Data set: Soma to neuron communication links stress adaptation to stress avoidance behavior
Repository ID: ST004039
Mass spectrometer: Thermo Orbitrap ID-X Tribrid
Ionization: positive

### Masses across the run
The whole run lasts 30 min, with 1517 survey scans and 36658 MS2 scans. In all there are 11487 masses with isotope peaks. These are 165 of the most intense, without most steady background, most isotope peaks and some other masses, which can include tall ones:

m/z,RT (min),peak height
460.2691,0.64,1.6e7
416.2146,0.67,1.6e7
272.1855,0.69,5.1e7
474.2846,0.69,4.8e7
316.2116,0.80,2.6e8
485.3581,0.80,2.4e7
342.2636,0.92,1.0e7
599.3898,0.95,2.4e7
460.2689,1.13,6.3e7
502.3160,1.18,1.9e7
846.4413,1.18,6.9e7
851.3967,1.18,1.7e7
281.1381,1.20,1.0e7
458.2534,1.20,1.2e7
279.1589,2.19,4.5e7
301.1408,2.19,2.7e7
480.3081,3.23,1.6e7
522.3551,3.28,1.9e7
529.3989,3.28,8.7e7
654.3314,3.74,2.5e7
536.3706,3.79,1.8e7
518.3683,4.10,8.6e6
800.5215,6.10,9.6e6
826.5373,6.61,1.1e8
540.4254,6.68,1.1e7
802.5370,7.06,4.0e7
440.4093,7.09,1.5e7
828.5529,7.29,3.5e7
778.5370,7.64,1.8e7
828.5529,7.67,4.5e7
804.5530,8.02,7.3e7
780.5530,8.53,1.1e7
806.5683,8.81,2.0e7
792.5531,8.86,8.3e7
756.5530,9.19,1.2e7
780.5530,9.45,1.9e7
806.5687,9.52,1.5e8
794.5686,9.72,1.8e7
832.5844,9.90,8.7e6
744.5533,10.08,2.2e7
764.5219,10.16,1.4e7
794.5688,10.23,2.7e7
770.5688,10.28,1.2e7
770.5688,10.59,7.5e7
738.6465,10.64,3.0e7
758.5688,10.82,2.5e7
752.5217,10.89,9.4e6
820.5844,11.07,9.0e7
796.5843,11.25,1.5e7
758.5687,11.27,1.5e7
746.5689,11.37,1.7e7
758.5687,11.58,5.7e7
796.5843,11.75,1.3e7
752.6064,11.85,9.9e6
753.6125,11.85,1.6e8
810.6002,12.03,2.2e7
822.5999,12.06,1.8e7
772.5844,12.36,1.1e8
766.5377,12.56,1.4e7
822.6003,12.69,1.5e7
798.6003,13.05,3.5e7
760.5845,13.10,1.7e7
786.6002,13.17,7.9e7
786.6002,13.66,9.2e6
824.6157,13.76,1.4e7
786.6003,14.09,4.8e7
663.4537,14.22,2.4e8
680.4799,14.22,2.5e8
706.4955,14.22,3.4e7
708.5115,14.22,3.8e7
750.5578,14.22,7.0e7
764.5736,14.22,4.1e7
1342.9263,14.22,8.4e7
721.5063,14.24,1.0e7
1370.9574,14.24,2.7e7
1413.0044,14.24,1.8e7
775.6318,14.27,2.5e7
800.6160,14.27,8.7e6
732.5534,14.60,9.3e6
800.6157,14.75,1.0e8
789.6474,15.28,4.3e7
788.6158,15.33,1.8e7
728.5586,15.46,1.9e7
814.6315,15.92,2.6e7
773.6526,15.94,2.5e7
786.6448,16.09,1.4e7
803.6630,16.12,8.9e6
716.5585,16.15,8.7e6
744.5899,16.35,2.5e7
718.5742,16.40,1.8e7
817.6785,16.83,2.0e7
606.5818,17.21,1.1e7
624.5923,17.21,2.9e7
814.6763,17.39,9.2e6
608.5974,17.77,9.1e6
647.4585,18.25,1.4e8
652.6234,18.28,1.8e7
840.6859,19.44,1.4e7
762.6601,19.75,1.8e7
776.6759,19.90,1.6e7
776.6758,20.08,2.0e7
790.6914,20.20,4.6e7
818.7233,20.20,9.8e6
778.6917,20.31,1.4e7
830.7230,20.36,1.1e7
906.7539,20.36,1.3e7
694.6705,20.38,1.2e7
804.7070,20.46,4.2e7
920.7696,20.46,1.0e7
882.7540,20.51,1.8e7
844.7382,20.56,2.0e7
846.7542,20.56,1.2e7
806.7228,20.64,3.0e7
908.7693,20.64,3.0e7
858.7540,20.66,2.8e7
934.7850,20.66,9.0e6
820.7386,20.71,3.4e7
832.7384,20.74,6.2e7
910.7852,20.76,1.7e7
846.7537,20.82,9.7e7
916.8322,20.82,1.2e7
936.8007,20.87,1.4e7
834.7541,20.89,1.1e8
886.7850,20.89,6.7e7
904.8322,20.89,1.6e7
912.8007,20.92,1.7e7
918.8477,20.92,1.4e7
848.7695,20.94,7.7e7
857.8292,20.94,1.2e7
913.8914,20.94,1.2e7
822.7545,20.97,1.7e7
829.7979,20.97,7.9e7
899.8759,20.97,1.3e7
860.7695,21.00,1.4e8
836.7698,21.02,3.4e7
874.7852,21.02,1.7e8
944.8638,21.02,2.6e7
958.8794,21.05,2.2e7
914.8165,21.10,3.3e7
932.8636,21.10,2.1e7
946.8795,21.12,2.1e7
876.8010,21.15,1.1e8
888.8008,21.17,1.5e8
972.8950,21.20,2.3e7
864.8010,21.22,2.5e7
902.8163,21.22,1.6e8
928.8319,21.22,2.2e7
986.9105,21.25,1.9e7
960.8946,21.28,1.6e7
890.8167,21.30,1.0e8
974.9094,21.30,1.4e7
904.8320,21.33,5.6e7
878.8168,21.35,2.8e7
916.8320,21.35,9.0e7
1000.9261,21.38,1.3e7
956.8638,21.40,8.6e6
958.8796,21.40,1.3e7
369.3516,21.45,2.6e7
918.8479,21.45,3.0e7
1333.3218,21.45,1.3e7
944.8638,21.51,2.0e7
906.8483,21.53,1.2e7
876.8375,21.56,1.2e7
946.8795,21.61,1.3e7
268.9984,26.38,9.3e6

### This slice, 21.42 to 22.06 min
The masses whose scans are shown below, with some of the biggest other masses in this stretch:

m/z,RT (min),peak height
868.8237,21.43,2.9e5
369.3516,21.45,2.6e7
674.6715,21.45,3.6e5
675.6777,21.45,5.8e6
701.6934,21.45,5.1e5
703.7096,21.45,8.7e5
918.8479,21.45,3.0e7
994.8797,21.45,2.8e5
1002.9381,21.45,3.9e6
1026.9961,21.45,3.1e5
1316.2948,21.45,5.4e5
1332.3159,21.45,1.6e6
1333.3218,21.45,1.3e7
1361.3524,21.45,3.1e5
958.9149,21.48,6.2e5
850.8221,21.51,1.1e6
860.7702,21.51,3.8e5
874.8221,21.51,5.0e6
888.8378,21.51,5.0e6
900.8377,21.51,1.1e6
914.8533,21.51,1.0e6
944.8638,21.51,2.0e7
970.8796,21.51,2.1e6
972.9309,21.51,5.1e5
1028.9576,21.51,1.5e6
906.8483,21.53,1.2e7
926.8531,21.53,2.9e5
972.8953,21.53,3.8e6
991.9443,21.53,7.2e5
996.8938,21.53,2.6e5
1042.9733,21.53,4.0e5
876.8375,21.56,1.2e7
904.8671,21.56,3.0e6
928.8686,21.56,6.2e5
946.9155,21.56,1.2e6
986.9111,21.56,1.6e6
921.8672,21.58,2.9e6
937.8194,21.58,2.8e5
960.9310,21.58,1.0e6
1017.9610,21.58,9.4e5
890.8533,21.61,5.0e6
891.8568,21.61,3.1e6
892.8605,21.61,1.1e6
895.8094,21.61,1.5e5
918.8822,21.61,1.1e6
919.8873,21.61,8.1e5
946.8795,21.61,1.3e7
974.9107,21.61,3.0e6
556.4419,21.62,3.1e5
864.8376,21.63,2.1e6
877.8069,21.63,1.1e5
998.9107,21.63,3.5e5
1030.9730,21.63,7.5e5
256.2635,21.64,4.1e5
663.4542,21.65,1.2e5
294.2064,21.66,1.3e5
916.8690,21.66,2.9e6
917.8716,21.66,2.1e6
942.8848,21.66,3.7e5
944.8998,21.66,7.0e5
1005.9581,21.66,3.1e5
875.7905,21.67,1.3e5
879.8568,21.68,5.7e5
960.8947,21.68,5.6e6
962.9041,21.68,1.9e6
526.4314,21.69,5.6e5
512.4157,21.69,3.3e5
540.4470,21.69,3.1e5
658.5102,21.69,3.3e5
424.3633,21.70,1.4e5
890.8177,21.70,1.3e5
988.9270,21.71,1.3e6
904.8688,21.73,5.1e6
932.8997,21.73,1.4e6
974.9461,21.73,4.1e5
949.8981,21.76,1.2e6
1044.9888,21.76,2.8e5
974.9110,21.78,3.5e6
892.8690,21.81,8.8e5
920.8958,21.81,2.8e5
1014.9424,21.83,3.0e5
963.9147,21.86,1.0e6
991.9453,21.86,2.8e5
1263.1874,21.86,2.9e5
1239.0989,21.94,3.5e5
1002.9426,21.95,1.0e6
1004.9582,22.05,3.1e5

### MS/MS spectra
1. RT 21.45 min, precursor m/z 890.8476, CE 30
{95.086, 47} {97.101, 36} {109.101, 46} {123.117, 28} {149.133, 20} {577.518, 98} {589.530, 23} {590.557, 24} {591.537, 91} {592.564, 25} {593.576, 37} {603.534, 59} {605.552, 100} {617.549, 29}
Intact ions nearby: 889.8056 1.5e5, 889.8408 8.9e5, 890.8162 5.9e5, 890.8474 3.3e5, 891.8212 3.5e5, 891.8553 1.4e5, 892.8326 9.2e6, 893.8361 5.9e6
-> Small ions: 149.133 C11H17+, 109.101 C8H13+, 97.101 C7H13+, 95.086 C7H11+. Formula: undetermined. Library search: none. The spectrum may be mixed.

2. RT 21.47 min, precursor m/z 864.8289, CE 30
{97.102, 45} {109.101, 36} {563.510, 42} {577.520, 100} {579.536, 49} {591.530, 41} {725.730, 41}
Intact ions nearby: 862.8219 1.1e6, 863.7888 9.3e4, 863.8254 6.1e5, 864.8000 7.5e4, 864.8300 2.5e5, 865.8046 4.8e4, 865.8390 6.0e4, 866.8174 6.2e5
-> Best ion formula, uncertain: C55H108NO5+.

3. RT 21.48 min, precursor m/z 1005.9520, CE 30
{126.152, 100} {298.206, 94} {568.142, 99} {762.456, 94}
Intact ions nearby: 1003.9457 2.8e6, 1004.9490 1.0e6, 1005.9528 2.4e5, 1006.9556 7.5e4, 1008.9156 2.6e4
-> Best ion formula, uncertain: C63H125N2O6+. Another ion of the same compound would help confirm this. Much of the strong signal is not assigned to this ion.

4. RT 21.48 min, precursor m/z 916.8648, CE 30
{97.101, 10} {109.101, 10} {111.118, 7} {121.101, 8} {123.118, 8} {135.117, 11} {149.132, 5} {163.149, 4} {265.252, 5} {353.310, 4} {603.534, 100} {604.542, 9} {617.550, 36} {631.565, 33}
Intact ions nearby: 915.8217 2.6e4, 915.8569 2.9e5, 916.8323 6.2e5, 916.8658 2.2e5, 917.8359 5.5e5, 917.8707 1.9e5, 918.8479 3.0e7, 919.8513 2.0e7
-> C59H114NO5+; most likely C59H110O5 as [M+NH4]+. No structure assigned. The spectrum may be mixed.
Peaks: 631.565 = C41H75O4+; 617.550 = C40H73O4+; 603.534 = C39H71O4+; 265.252 = C18H33O+; 149.132 = C11H17+; 135.117 = C10H15+; 121.101 = C9H13+; 111.118 = C8H15+; 109.101 = C8H13+; 97.101 = C7H13+

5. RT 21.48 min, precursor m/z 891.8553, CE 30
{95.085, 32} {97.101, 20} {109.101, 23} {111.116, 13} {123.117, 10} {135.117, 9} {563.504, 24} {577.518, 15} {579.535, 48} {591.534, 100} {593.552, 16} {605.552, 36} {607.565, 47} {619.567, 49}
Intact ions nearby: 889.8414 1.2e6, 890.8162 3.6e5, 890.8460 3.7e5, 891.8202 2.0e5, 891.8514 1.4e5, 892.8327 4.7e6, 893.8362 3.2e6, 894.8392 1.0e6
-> Best ion formula, uncertain: C57H112NO5+. The spectrum may be mixed.

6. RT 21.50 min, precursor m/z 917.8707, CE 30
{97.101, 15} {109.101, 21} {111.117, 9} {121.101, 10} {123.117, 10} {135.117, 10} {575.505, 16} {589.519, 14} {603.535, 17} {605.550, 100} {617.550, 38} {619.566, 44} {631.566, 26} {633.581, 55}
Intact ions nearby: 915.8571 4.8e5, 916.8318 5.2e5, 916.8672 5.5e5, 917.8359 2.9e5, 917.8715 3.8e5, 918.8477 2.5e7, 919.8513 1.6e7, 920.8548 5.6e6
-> Best ion formula, uncertain: C59H114NO5+.

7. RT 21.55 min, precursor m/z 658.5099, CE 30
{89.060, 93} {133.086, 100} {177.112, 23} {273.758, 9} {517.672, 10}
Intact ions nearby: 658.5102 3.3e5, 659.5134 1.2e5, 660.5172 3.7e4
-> C33H72NO11+; most likely C33H68O11 as [M+NH4]+. No structure assigned. Class: Organooxygen compounds.
Chance of each structure for C33H68O11 [M+NH4]+: C13-Alcohol-10-ethoxylate, CCCCCCCCCCCCCOCCOCCOCCOCCOCCOCCOCCOCCOCCOCCO: 22%; not listed: 78%
Peaks: 177.112 = C8H17O4+; 133.086 = C6H13O3+; 89.060 = C4H9O2+

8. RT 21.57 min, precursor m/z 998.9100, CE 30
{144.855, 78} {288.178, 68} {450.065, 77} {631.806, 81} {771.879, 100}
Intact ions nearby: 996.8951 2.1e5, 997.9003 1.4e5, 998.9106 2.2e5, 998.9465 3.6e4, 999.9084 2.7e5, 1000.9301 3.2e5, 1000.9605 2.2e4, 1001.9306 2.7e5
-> Best ion formula, uncertain: C64H120NO6+. This scan alone may not settle the call.

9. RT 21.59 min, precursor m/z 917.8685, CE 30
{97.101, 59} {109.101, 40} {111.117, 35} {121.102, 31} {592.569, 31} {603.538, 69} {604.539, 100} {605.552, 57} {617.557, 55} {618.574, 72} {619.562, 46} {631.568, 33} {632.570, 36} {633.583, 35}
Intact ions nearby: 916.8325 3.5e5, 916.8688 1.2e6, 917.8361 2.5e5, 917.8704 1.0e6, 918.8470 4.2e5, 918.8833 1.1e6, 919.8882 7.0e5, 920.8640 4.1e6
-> Best ion formula, uncertain: C59H114NO5+. What was isolated is the M+1 isotope of that ion.

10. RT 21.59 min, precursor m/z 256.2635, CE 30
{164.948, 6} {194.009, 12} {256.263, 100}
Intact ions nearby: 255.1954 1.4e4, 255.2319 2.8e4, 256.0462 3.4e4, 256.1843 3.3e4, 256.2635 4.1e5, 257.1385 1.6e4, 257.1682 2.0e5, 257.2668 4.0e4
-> Best ion formula, uncertain: C16H34NO+. Possibly formed in the source.

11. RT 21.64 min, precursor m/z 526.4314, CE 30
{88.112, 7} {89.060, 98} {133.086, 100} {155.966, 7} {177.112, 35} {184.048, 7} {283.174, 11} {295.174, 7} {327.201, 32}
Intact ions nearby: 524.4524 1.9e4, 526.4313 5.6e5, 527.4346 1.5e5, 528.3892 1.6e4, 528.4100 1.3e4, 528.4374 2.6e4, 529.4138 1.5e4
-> C27H60NO8+; most likely C27H56O8 as [M+NH4]+. No structure assigned. Class: Organooxygen compounds.
Chance of each structure for C27H56O8 [M+NH4]+: CCCCCCCCCCCCCOCCOCCOCCOCCOCCOCCOCCO: 19%; CCCCCCCCCCCC(C)OCCOCCOCCOCCOCCOCCOCCO (in silico): 10%; not listed: 71%
Peaks: 327.201 = C14H31O8+; 283.174 = C12H27O7+

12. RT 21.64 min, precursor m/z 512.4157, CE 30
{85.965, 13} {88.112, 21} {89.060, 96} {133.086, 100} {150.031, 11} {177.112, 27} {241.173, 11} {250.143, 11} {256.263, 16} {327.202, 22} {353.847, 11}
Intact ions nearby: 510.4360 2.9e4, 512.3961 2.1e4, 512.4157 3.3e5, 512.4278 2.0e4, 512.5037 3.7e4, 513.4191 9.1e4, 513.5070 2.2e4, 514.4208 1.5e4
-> The ion is C26H58NO8+.
Peaks: 256.263 = C16H34NO+; 177.112 = C8H17O4+; 133.086 = C6H13O3+; 89.060 = C4H9O2+

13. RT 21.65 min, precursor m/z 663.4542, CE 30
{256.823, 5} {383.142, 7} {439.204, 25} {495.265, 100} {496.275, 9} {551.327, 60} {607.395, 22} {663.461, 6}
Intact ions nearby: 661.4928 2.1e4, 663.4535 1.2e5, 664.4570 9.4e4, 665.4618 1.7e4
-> [M+H]+ of Tris(2,4-di-tert-butylphenyl)phosphate (C42H63O4P); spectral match. CC(C)(C)c1ccc(OP(=O)(Oc2ccc(C(C)(C)C)cc2C(C)(C)C)Oc2ccc(C(C)(C)C)cc2C(C)(C)C)c(C(C)(C)C)c1. Class: Organic acids and derivatives > Organic phosphoric acids and derivatives.
Peaks: 551.327 = C34H48O4P+; 495.265 = C30H40O4P+

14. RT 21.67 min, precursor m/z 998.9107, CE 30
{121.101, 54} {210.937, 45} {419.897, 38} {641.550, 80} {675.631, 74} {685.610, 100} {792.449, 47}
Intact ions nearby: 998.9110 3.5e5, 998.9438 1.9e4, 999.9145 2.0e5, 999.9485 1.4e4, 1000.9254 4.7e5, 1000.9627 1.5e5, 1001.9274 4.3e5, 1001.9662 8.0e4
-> [M+NH4]+ of TG 61:4, C64H116O6 (rule-based lipid annotation).
Peaks: 641.550 = C42H73O4+; 121.101 = C9H13+

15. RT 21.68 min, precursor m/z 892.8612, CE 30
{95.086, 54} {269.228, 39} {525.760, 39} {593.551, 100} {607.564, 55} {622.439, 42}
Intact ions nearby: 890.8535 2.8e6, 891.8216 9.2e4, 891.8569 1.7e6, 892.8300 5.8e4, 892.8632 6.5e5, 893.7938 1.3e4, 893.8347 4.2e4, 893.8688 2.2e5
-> Best ion formula, uncertain: C57H112NO5+. What was isolated is the M+2 isotope of that ion.

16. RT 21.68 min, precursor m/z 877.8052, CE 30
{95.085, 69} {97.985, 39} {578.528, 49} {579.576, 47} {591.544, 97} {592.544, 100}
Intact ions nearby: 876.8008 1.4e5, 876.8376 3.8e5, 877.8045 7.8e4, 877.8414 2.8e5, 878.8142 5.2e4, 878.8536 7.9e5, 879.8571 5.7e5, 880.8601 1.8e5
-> The ion is C55H106NO6+. What was isolated is the M+1 isotope of that ion. The spectrum may be mixed.

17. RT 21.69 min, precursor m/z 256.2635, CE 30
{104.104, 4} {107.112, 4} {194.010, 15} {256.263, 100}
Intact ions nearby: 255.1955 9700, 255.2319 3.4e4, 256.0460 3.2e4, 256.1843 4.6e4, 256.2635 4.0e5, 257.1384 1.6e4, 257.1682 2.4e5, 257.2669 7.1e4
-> Best ion formula, uncertain: C16H34NO+. This scan alone may not settle the call.

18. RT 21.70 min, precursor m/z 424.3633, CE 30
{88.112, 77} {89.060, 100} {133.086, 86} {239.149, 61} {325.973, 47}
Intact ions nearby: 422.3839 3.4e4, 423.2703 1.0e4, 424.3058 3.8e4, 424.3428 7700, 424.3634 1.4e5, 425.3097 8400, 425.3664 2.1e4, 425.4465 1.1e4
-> Best ion formula, uncertain: C22H50NO6+. Class: Organooxygen compounds.
Peaks: 239.149 = C10H23O6+

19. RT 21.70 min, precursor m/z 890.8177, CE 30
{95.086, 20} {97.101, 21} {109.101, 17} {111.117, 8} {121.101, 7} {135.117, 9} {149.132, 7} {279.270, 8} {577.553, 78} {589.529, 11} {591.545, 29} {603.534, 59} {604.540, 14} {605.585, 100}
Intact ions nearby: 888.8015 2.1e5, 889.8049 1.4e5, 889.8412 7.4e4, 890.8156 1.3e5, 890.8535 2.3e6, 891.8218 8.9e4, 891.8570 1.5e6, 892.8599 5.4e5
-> C56H108NO6+; most likely C56H104O6 as [M+NH4]+. No structure assigned. Class: Glycerolipids.
Peaks: 605.585 = C40H77O3+; 603.534 = C39H71O4+; 577.553 = C38H73O3+; 149.132 = C11H17+; 135.117 = C10H15+; 121.101 = C9H13+; 111.117 = C8H15+; 109.101 = C8H13+; 97.101 = C7H13+; 95.086 = C7H11+

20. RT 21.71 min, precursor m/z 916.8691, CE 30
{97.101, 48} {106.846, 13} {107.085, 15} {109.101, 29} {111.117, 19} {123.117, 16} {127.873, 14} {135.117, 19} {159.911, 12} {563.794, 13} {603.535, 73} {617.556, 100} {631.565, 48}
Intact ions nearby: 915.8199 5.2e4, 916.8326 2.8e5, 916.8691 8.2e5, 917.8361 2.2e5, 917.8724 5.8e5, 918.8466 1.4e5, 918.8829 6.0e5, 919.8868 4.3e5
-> Best ion formula, uncertain: C59H114NO5+.
Peaks: 631.565 = C41H75O4+; 603.535 = C39H71O4+; 135.117 = C10H15+; 123.117 = C9H15+; 111.117 = C8H15+; 109.101 = C8H13+; 107.085 = C8H11+; 97.101 = C7H13+

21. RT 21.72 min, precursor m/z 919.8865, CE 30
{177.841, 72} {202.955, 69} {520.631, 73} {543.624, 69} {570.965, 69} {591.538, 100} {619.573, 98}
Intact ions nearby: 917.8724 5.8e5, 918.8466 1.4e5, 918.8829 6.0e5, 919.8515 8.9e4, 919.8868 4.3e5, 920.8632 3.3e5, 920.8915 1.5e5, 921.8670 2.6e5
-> The ion is C59H116NO5+. What was isolated is the M+1 isotope of that ion.

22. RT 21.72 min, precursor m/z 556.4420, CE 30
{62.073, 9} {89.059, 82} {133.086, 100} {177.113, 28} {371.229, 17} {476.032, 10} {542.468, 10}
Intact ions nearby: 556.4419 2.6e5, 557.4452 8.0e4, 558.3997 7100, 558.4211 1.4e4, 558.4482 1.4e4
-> [M+NH4]+ of C28H58O9; probably Octaethylene glycol monododecyl ether, CCCCCCCCCCCCOCCOCCOCCOCCOCCOCCOCCOCCO or a near isomer.
Peaks: 177.113 = C8H17O4+; 133.086 = C6H13O3+; 89.059 = C4H9O2+

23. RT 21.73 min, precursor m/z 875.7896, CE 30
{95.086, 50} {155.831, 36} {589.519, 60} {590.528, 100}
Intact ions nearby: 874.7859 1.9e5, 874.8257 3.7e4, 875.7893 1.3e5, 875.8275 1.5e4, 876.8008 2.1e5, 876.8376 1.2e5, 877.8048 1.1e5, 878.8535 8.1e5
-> Best ion formula, uncertain: C55H104NO6+.

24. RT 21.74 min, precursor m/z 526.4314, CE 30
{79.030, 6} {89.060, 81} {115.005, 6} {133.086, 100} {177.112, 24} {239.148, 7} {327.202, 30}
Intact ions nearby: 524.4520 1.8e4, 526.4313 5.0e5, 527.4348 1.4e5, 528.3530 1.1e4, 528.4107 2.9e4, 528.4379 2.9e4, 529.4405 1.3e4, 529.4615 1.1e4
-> C27H60NO8+; most likely C27H56O8 as [M+NH4]+. No structure assigned.
Chance of each structure for C27H56O8 [M+NH4]+: CCCCCCCCCCCCCOCCOCCOCCOCCOCCOCCOCCO: 19%; CCCCCCCCCCCC(C)OCCOCCOCCOCCOCCOCCOCCO (in silico): 10%; not listed: 71%
Peaks: 239.148 = C10H23O6+

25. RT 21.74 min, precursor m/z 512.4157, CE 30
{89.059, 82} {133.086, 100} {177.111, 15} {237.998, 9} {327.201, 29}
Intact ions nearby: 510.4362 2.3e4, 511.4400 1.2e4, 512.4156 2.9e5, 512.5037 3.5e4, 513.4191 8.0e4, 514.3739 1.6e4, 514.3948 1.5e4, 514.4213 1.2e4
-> C26H58NO8+; most likely C26H54O8 as [M+NH4]+. No structure assigned.
Peaks: 327.201 = C14H31O8+; 177.111 = C8H17O4+; 133.086 = C6H13O3+; 89.059 = C4H9O2+

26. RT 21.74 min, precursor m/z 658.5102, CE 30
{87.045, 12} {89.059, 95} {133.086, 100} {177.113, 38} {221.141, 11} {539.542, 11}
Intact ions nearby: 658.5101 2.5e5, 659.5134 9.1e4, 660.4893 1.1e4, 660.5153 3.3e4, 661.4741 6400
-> C33H72NO11+; most likely C33H68O11 as [M+NH4]+. No structure assigned.
Chance of each structure for C33H68O11 [M+NH4]+: C13-Alcohol-10-ethoxylate, CCCCCCCCCCCCCOCCOCCOCCOCCOCCOCCOCCOCCOCCOCCO: 23%; CCCCCCCCCCCC(C)OCCOCCOCCOCCOCCOCCOCCOCCOCCOCCO: 20%; CC(C)CCCCCCCCCCOCCOCCOCCOCCOCCOCCOCCOCCOCCOCCO: 5%; not listed: 52%
Peaks: 221.141 = C13H19NO2+•; 133.086 = C6H13O3+; 89.059 = C4H9O2+; 87.045 = C4H7O2+

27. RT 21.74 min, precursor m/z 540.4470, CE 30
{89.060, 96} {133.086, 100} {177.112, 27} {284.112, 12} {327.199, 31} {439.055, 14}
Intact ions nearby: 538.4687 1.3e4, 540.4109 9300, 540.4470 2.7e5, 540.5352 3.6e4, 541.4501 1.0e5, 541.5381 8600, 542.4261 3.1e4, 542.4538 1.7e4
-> Tentatively CCCCCCCCCCCCCCOCCOCCOCCOCCOCCOCCOCCO or a related isomer (C28H58O8, [M+NH4]+). Class: Organooxygen compounds.

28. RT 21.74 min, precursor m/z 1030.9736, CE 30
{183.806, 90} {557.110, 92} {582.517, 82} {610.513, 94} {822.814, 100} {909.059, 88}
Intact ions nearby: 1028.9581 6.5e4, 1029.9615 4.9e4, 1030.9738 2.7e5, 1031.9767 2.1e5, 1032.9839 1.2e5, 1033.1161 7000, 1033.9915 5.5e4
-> Best ion formula, uncertain: C66H128NO6+. This scan alone may not settle the call.

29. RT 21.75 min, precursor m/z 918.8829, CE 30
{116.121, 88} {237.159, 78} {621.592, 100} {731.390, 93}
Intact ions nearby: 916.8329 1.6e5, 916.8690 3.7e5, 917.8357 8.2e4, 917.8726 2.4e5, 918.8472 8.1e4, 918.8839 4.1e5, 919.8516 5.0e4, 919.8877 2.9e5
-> The ion is C59H116NO5+. This scan alone may not settle the call. Much of the strong signal is not assigned to this ion.

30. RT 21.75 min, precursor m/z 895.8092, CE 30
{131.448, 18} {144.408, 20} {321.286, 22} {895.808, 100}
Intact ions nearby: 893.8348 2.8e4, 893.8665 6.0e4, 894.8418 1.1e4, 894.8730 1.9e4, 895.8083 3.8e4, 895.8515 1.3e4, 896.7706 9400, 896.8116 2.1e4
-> Best ion formula, uncertain: C57H108NaO5+. Another ion of the same compound would help confirm this.

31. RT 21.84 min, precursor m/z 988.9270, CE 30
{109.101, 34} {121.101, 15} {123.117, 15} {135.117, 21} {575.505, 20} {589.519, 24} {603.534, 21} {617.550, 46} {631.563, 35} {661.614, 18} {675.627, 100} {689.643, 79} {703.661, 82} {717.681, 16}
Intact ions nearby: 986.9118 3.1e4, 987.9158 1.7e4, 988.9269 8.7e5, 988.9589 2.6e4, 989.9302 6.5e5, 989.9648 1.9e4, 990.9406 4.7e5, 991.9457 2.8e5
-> [M+NH4]+ of TG 60:2, C63H118O6 (rule-based lipid annotation).
Peaks: 703.661 = C46H87O4+; 689.643 = C45H85O4+; 675.627 = C44H83O4+; 617.550 = C40H73O4+; 603.534 = C39H71O4+; 589.519 = C38H69O4+; 135.117 = C10H15+; 123.117 = C9H15+; 121.101 = C9H13+; 109.101 = C8H13+

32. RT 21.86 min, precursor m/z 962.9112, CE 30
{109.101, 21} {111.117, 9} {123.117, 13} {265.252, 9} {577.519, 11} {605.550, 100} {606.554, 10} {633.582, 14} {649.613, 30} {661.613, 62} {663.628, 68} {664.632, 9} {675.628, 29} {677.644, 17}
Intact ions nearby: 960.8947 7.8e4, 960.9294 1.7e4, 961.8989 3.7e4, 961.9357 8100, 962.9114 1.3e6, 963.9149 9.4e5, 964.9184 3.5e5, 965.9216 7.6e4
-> Level 3: TG 58:1 | C61H116O6 | [M+NH4]+.
Peaks: 677.644 = C44H85O4+; 675.628 = C44H83O4+; 663.628 = C43H83O4+; 661.613 = C43H81O4+; 649.613 = C42H81O4+; 633.582 = C41H77O4+; 605.550 = C39H73O4+; 577.519 = C37H69O4+; 265.252 = C18H33O+; 123.117 = C9H15+; 111.117 = C8H15+; 109.101 = C8H13+

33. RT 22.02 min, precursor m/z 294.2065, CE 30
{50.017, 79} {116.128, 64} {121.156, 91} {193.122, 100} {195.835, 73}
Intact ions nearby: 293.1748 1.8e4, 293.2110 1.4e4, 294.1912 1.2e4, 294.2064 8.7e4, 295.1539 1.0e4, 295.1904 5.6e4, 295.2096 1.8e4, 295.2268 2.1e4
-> Best ion formula, uncertain: C17H28NO3+. This scan alone may not settle the call. Much of the strong signal is not assigned to this ion.

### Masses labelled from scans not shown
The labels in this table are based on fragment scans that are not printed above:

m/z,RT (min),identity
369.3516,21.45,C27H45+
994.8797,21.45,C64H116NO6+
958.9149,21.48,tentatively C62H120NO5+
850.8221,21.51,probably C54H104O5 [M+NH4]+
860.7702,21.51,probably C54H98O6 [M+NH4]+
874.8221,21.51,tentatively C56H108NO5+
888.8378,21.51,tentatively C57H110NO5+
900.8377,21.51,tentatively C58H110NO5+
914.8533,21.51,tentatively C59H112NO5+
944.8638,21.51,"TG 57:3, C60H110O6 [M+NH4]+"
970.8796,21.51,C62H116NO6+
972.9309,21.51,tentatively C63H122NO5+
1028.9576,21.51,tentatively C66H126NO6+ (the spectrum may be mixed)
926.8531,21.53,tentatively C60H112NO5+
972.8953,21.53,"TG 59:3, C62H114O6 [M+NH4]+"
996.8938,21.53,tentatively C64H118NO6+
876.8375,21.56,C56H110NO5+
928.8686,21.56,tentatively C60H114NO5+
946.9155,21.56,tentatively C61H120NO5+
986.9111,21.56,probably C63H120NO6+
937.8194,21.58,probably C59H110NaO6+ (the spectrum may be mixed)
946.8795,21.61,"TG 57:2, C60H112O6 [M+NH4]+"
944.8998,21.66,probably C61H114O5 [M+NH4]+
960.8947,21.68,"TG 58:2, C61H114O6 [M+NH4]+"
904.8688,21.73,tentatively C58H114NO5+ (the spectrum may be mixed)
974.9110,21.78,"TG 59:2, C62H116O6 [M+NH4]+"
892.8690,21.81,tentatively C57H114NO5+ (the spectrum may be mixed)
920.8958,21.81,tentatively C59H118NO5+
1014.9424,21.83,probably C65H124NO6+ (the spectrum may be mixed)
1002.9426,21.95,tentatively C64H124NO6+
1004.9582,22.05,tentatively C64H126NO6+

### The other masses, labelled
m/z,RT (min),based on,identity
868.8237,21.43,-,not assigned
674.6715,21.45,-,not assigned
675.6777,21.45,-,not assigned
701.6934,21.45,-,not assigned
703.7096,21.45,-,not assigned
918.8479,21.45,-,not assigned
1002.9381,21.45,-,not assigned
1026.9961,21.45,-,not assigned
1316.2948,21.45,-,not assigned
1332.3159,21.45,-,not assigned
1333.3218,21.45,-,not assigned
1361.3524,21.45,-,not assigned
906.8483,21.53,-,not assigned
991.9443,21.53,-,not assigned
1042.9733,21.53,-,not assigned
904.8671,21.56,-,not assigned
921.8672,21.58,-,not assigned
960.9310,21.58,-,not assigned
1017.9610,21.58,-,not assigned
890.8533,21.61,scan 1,not assigned
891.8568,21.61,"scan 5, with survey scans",probably an isotope peak of 890.8533
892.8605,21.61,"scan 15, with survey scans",probably an isotope peak of 890.8533
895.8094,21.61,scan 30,tentatively C57H108NaO5+
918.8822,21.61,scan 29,probably C59H116NO5+ (the spectrum may be mixed)
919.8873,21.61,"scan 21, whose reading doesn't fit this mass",not assigned
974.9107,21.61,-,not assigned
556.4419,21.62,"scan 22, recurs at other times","likely Octaethylene glycol monododecyl ether or an isomer, C28H58O9 [M+NH4]+, usually a lab contaminant (perhaps background, or a peak's tail)"
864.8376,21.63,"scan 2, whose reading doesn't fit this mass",not assigned
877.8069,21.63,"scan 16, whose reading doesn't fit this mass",not assigned
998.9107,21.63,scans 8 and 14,"TG 61:4, C64H116O6 [M+NH4]+"
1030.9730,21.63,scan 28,tentatively C66H128NO6+
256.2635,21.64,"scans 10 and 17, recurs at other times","tentatively C16H34NO+ (perhaps background, or a peak's tail)"
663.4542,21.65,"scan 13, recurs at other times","putatively Tris(2,4-di-tert-butylphenyl)phosphate, C42H63O4P [M+H]+, usually a lab contaminant (perhaps background, or a peak's tail)"
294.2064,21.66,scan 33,tentatively C17H28NO3+ (the spectrum may be mixed)
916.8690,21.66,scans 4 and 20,probably C59H110O5 [M+NH4]+ (the spectrum may be mixed)
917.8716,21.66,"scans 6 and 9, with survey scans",probably an isotope peak of 916.8690
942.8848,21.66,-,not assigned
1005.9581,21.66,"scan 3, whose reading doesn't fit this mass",not assigned
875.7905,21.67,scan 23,perhaps an isotope peak of C55H104NO6+
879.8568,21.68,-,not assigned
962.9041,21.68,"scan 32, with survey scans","probably an isotope peak of 960.8947, and not the ion that its scan alone suggests"
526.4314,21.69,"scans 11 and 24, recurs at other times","probably C27H56O8 [M+NH4]+ (perhaps background, or a peak's tail)"
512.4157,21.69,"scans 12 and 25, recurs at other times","probably C26H54O8 [M+NH4]+ (perhaps background, or a peak's tail)"
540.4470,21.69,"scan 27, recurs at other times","tentatively CCCCCCCCCCCCCCOCCOCCOCCOCCOCCOCCOCCO or an isomer, C28H58O8 [M+NH4]+, usually a lab contaminant (perhaps background, or a peak's tail)"
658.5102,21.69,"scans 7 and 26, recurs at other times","probably C33H68O11 [M+NH4]+ (perhaps background, or a peak's tail)"
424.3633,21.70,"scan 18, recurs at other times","tentatively C22H50NO6+ (perhaps background, or a peak's tail)"
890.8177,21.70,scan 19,probably C56H104O6 [M+NH4]+
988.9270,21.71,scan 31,"TG 60:2, C63H118O6 [M+NH4]+"
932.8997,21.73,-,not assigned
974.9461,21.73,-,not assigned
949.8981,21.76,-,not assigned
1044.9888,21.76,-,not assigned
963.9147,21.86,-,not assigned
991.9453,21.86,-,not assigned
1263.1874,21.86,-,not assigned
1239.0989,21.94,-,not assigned